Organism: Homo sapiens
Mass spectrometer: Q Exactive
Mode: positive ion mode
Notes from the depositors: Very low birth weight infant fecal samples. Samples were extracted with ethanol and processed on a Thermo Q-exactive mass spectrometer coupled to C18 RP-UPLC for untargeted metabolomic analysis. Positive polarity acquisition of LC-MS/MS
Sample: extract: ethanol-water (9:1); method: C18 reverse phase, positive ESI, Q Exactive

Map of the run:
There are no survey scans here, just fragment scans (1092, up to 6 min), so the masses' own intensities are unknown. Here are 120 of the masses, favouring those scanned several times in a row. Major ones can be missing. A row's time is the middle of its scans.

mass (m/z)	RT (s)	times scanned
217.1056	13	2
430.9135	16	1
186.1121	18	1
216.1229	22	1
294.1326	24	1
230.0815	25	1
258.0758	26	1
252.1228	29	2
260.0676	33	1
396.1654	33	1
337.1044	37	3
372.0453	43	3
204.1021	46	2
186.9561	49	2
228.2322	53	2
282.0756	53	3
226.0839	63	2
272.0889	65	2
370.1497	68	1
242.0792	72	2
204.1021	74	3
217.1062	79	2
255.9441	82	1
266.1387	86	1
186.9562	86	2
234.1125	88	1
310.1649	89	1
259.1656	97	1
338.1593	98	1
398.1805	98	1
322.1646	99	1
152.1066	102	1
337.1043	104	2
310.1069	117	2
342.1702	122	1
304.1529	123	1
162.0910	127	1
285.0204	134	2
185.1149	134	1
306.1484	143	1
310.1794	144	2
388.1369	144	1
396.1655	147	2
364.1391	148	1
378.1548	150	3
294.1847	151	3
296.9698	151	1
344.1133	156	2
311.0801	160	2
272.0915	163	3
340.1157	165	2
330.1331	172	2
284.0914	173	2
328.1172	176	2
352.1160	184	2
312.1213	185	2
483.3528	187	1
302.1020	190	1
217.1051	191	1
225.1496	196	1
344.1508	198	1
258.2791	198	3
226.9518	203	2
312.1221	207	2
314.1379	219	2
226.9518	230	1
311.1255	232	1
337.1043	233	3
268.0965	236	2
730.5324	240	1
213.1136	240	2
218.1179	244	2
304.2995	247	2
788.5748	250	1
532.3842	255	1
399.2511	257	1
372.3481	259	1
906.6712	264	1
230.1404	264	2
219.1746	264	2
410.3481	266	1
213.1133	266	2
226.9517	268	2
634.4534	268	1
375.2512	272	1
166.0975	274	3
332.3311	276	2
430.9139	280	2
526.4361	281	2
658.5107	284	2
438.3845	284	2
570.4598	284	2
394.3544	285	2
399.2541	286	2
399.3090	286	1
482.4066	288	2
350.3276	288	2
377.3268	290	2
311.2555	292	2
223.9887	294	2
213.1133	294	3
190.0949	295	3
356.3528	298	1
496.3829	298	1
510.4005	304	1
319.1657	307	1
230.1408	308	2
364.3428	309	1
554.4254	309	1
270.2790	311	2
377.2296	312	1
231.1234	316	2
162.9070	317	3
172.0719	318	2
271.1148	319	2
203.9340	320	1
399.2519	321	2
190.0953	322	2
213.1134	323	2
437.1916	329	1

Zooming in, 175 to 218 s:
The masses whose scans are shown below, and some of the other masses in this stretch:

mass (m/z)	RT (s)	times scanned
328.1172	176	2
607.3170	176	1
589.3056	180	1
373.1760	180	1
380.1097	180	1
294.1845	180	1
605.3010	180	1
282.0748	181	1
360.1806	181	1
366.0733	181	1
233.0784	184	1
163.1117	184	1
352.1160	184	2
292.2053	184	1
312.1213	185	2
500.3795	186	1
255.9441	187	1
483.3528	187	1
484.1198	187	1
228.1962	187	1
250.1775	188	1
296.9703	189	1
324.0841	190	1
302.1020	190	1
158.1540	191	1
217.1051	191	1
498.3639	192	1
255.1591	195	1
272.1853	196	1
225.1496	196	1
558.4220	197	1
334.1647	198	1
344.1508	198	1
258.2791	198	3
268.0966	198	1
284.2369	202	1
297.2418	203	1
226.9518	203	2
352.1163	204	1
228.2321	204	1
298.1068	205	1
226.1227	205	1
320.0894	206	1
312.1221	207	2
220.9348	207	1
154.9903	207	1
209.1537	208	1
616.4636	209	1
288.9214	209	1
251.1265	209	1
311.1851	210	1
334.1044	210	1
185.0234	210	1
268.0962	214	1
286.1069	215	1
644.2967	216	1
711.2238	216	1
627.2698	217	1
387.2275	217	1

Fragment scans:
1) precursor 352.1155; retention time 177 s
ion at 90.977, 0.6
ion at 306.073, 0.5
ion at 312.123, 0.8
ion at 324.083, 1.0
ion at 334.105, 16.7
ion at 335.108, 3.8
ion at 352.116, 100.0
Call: C18H19NNaO5+; most likely C18H19NO5 as [M+Na]+. No structure assigned.
Annotated peaks:
312.123: C18H18NO4+ (HNaO lost)
324.083: C16H15NNaO5+ (C2H4 lost)
334.105: C18H17NNaO4+ (H2O lost)
352.116: C18H19NNaO5+ precursor

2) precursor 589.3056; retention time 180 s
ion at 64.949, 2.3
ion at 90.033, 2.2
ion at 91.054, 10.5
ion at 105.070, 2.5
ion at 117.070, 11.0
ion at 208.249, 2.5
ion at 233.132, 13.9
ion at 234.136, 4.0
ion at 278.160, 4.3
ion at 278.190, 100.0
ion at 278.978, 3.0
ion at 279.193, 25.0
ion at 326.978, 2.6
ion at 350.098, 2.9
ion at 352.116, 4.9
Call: Small ions: 117.070 C9H9+, 91.054 C7H7+. No confident formula. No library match.

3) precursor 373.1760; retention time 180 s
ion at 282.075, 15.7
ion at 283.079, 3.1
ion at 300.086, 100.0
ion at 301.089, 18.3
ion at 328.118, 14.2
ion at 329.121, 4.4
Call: Losses from the precursor: C2H7N to 328.118. Ranked ion formulas (unconfirmed): C20H25N2O5+ 0.27. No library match.

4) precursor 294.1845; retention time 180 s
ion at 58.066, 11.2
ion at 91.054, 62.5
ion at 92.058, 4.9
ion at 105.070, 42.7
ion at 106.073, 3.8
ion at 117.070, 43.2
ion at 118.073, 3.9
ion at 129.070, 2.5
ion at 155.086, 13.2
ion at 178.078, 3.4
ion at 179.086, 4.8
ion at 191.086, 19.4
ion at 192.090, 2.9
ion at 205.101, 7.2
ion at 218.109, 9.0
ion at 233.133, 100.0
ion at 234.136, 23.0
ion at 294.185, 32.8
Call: [M+H]+ of C20H23NO, probably Amitriptylinoxide, C[N+](C)([O-])CCC=C1c2ccccc2CCc2ccccc21. Class: Dibenzocycloheptenes.
Chance of each structure for C20H23NO [M+H]+:
Amitriptylinoxide, C[N+](C)([O-])CCC=C1c2ccccc2CCc2ccccc21, p=0.83
something else, p=0.17
Annotated peaks:
58.066: C3H8N+ dimethyliminium
91.054: C7H7+ benzyl/tropylium
105.070: C8H9+
117.070: C9H9+
155.086: C12H11+
179.086: C14H11+
191.086: C15H11+
205.101: C16H13+ (*C=C1c2ccccc2CCc2ccccc21)
233.133: C18H17+ (*CCC=C1c2ccccc2CCc2ccccc21)
294.185: C20H24NO+ precursor

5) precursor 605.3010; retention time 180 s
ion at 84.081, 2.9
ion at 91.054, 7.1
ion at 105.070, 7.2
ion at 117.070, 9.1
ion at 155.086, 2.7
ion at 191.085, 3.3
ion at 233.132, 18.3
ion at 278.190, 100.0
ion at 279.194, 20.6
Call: Small ions: 117.070 C9H9+, 105.070 C8H9+, 91.054 C7H7+. No confident formula. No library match.

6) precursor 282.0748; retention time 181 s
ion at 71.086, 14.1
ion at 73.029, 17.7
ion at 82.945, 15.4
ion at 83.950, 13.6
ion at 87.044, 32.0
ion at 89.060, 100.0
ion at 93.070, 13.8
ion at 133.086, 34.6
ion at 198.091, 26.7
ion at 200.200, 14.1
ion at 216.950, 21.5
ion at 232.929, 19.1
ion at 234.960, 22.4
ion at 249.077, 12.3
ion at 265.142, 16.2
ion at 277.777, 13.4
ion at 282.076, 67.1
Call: Small ions: 93.070 C7H9+, 89.060 C4H9O2+, 87.044 C4H7O2+, 73.029 C3H5O2+, 71.086 C5H11+. Often a marker: 89.060 (polyethylene glycol unit); isomers are possible. No confident formula. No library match.

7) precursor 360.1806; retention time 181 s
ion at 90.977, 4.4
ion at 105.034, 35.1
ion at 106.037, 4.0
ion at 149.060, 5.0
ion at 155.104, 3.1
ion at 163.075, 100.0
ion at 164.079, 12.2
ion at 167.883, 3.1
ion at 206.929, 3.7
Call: [M+NH4]+ of C20H22O5; best candidate, uncertain: Di(propylene glycol) dibenzoate, CC(COCC(C)OC(=O)c1ccccc1)OC(=O)c1ccccc1. Class: Benzene and substituted derivatives.
Chance of each structure for C20H22O5 [M+NH4]+:
Di(propylene glycol) dibenzoate, CC(COCC(C)OC(=O)c1ccccc1)OC(=O)c1ccccc1, p=0.63
2-(2-benzoyloxypropoxy)propyl benzoate, CC(COC(=O)c1ccccc1)OCC(C)OC(=O)c1ccccc1, p=0.14
2-(1-benzoyloxypropan-2-yloxy)propyl benzoate, CC(COC(=O)c1ccccc1)OC(C)COC(=O)c1ccccc1, p=0.06
3-(3-benzoyloxypropoxy)propyl benzoate, O=C(OCCCOCCCOC(=O)c1ccccc1)c1ccccc1, p=0.04
something else, p=0.13
Annotated peaks:
105.034: C7H5O+
149.060: C9H9O2+
163.075: C10H11O2+

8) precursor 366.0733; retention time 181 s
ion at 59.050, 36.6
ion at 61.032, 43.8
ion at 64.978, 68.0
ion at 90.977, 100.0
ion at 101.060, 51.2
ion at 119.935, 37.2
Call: Composition C18H17KNO5+; not identified further. This ion alone may not settle the call.

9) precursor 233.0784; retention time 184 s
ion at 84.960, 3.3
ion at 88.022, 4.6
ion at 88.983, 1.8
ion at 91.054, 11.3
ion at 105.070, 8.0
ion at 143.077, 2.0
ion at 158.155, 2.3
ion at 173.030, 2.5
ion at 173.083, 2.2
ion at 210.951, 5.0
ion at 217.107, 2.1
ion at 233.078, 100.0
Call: C11H14NaO4+; most likely C11H14O4 as [M+Na]+. No structure assigned.

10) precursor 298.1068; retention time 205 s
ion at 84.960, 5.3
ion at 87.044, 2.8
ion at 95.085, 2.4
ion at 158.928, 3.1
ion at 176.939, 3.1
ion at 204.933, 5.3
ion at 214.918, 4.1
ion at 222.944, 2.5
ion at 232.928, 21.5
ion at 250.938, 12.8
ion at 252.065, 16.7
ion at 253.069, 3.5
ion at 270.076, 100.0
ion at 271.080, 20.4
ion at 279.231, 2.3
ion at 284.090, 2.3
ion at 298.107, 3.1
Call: C17H16NO4+; most likely C17H15NO4 as [M+H]+. No structure assigned.
Annotated peaks:
252.065: C15H10NO3+ (C2H6O lost)
270.076: C15H12NO4+ (C2H4 lost)
298.107: C17H16NO4+ precursor

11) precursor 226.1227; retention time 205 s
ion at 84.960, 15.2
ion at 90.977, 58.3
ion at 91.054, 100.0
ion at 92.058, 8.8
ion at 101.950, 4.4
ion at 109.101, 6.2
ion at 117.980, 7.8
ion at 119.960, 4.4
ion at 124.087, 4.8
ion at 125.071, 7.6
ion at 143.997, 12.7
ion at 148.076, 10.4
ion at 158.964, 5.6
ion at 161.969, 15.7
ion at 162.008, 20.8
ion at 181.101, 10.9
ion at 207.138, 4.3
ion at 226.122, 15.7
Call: Ion formula probably C15H16NO+.

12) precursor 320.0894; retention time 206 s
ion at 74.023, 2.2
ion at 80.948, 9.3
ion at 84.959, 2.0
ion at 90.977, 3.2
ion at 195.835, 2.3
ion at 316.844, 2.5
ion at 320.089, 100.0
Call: Comes out with scan 10, and together they fit one molecule, C17H15NO4, as [M+H]+ there and [M+Na]+ here. That would make the ion C17H15NNaO4+.

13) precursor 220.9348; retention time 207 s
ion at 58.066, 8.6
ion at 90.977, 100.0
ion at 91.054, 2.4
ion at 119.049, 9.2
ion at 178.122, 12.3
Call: Reads as inorganic or metal-containing ion. A better scan would help confirm this.

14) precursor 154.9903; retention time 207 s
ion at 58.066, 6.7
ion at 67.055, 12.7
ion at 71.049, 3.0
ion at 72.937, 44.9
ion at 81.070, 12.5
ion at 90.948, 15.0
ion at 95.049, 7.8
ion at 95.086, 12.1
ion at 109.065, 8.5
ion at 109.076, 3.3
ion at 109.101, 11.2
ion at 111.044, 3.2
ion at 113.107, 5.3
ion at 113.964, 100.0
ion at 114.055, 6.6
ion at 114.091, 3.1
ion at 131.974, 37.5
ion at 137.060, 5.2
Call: Likely iron adduct ion: FeC4H7N2O+.

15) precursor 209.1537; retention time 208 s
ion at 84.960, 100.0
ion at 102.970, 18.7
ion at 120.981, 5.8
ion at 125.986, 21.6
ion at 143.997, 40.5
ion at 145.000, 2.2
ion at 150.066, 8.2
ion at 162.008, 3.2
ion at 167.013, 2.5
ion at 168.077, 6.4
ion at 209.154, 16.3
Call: Ion formula probably C13H21O2+. This spectrum alone may not be enough to confirm it. Some main peaks are unassigned, so the spectrum may be mixed.

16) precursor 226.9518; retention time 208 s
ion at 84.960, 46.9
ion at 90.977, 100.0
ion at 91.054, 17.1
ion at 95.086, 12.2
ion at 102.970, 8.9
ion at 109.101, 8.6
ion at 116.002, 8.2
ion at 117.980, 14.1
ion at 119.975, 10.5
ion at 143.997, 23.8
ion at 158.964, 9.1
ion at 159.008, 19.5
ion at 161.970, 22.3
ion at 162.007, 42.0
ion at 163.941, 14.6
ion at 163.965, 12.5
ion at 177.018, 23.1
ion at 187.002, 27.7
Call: Reads as salt cluster ion.

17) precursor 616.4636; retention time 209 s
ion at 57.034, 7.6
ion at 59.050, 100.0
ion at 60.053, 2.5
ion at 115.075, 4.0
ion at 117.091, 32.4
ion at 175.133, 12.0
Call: [M+NH4]+ of C30H62O11, probably PPG (10), CC(O)COC(C)COC(C)COC(C)COC(C)COC(C)COC(C)COC(C)COC(C)COC(C)CO. Class: Organooxygen compounds.
Chance of each structure for C30H62O11 [M+NH4]+:
PPG (10), CC(O)COC(C)COC(C)COC(C)COC(C)COC(C)COC(C)COC(C)COC(C)COC(C)CO, p=0.81
CC(O)COC(C)COC(C)COC(C)COC(C)COCC(C)OCC(C)OCC(C)OCC(C)OCC(C)O, p=0.06
something else, p=0.13
Annotated peaks:
57.034: C3H5O+
59.050: C3H7O+
117.091: C6H13O2+
175.133: C9H19O3+

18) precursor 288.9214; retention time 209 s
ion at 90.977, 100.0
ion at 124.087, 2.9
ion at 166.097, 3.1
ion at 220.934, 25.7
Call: Reads as inorganic or metal-containing ion.

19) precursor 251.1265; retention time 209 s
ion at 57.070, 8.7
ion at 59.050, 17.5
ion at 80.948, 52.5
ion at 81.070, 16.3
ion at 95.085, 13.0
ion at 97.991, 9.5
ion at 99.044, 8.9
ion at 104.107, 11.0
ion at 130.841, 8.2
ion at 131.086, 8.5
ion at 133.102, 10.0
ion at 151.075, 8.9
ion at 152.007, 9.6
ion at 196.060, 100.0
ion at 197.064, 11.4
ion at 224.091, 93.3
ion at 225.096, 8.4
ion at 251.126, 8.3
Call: Ion formula probably C12H20NaO4+. This ion alone may not settle the call. Some main peaks are unassigned, so the spectrum may be mixed.

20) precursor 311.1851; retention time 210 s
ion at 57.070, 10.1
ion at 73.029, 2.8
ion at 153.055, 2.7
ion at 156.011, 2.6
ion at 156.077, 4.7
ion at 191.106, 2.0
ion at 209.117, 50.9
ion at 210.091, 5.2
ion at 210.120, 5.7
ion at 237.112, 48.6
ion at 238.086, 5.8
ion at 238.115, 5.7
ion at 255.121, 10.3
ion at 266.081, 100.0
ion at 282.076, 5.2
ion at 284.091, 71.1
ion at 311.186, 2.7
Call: Ion formula probably C17H27O5+. A better scan would help confirm this. Some main peaks are unassigned, so the spectrum may be mixed.

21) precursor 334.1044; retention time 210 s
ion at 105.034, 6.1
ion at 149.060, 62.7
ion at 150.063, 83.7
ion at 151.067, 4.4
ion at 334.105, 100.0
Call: Composition C18H17NNaO4+; not identified further. This ion alone may not settle the call.

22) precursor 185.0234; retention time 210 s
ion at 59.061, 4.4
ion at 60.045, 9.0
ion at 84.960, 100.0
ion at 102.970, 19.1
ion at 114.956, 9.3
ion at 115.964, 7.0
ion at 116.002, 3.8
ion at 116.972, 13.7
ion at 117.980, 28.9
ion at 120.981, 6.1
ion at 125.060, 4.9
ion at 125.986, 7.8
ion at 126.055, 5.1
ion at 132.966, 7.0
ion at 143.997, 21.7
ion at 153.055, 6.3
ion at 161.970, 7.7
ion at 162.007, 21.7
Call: Reads as inorganic or metal-containing ion.

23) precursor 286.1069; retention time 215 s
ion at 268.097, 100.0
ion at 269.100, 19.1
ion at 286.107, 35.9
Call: [M+H]+ of C16H15NO4, probably Coumarin 343, O=C(O)c1cc2cc3c4c(c2oc1=O)CCCN4CCC3. Class: Coumarins and derivatives.
Chance of each structure for C16H15NO4 [M+H]+:
Coumarin 343, O=C(O)c1cc2cc3c4c(c2oc1=O)CCCN4CCC3, p=0.82
something else, p=0.18
Annotated peaks:
268.097: C16H14NO3+ (H2O lost)
286.107: C16H16NO4+ precursor

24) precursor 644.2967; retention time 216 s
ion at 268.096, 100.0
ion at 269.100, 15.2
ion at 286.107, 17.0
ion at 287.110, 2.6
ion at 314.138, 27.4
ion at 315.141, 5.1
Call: [2M+NH4]+ of C18H19NO4, probably Coumarin 314, CCOC(=O)c1cc2cc3c4c(c2oc1=O)CCCN4CCC3. Class: Coumarins and derivatives. This ion alone may not settle the call.
Annotated peaks:
268.096: C16H14NO3+ (*C(=O)c1cc2cc3c4c(c2oc1=O)CCCN4CCC3)
286.107: C16H16NO4+ (*OC(=O)c1cc2cc3c4c(c2oc1=O)CCCN4CCC3)
314.138: C18H20NO4+

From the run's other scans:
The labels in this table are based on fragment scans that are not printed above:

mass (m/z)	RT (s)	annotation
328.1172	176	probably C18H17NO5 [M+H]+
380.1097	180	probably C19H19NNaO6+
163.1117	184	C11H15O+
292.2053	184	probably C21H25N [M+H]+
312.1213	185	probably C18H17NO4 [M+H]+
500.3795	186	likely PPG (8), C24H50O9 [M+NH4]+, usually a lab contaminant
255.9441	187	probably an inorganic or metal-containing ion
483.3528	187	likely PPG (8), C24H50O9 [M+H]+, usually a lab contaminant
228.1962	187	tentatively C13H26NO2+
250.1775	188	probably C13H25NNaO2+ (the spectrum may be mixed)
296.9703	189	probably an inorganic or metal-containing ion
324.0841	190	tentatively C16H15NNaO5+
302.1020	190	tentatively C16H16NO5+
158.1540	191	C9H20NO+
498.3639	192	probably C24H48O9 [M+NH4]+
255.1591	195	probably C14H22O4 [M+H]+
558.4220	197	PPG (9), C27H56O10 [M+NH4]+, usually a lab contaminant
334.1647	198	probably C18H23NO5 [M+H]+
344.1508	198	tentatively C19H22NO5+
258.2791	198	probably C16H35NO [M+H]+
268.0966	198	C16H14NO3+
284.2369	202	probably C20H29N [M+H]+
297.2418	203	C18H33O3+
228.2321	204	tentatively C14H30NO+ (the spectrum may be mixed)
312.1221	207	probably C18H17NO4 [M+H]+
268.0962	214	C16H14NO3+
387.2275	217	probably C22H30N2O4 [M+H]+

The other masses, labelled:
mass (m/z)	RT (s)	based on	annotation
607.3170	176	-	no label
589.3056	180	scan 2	no label
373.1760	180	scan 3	no label
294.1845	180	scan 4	likely Amitriptylinoxide, C20H23NO [M+H]+
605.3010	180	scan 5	no label
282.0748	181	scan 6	no label
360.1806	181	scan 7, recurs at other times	tentatively Di(propylene glycol) dibenzoate, C20H22O5 [M+NH4]+, usually a lab contaminant (perhaps background, or a peak's tail)
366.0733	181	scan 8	probably C18H17KNO5+
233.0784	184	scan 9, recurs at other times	probably C11H14O4 [M+Na]+ (perhaps background, or a peak's tail)
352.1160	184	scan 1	probably C18H19NO5 [M+Na]+
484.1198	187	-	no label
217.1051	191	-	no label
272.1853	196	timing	probably [M+NH4]+ of the molecule that gives 255.1591 (C14H22O4)
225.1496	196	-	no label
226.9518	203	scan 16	probably a salt cluster ion
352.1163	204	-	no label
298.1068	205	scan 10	probably C17H15NO4 [M+H]+
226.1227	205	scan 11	tentatively C15H16NO+
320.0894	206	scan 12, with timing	probably [M+Na]+ of the molecule that gives 298.1068 (C17H15NO4)
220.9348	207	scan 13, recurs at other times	probably an inorganic or metal-containing ion (perhaps background, or a peak's tail)
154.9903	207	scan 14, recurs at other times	probably an iron adduct ion (perhaps background, or a peak's tail)
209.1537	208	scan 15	tentatively C13H21O2+ (the spectrum may be mixed)
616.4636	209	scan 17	likely PPG (10), C30H62O11 [M+NH4]+, usually a lab contaminant
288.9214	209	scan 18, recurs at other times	probably an inorganic or metal-containing ion (perhaps background, or a peak's tail)
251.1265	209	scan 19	tentatively C12H20NaO4+ (the spectrum may be mixed)
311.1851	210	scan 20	tentatively C17H27O5+ (the spectrum may be mixed)
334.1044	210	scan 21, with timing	probably [M+Na]+ of the molecule that gives 312.1221 (C18H17NO4)
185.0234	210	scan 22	probably an inorganic or metal-containing ion
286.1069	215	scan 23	likely Coumarin 343, C16H15NO4 [M+H]+, usually a lab contaminant
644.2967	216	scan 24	likely Coumarin 314, C18H19NO4 [2M+NH4]+, usually a lab contaminant
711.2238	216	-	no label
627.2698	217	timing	probably [2M+H]+ of the molecule that gives 644.2967 (likely Coumarin 314), usually a lab contaminant

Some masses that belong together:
- At 195 s, 2 masses probably come from one molecule, C14H22O4: 255.1591 [M+H]+ and 272.1853 [M+NH4]+.
- At 205 s, 2 masses probably come from one molecule, C17H15NO4: 298.1068 [M+H]+ and 320.0894 [M+Na]+.
- At 207 s, 2 masses probably come from one molecule, C18H17NO4: 312.1221 [M+H]+ and 334.1044 [M+Na]+.
- At 216 s, 2 masses probably come from one molecule, likely Coumarin 314 (C18H19NO4), usually a lab contaminant: 644.2967 [2M+NH4]+ and 627.2698 [2M+H]+.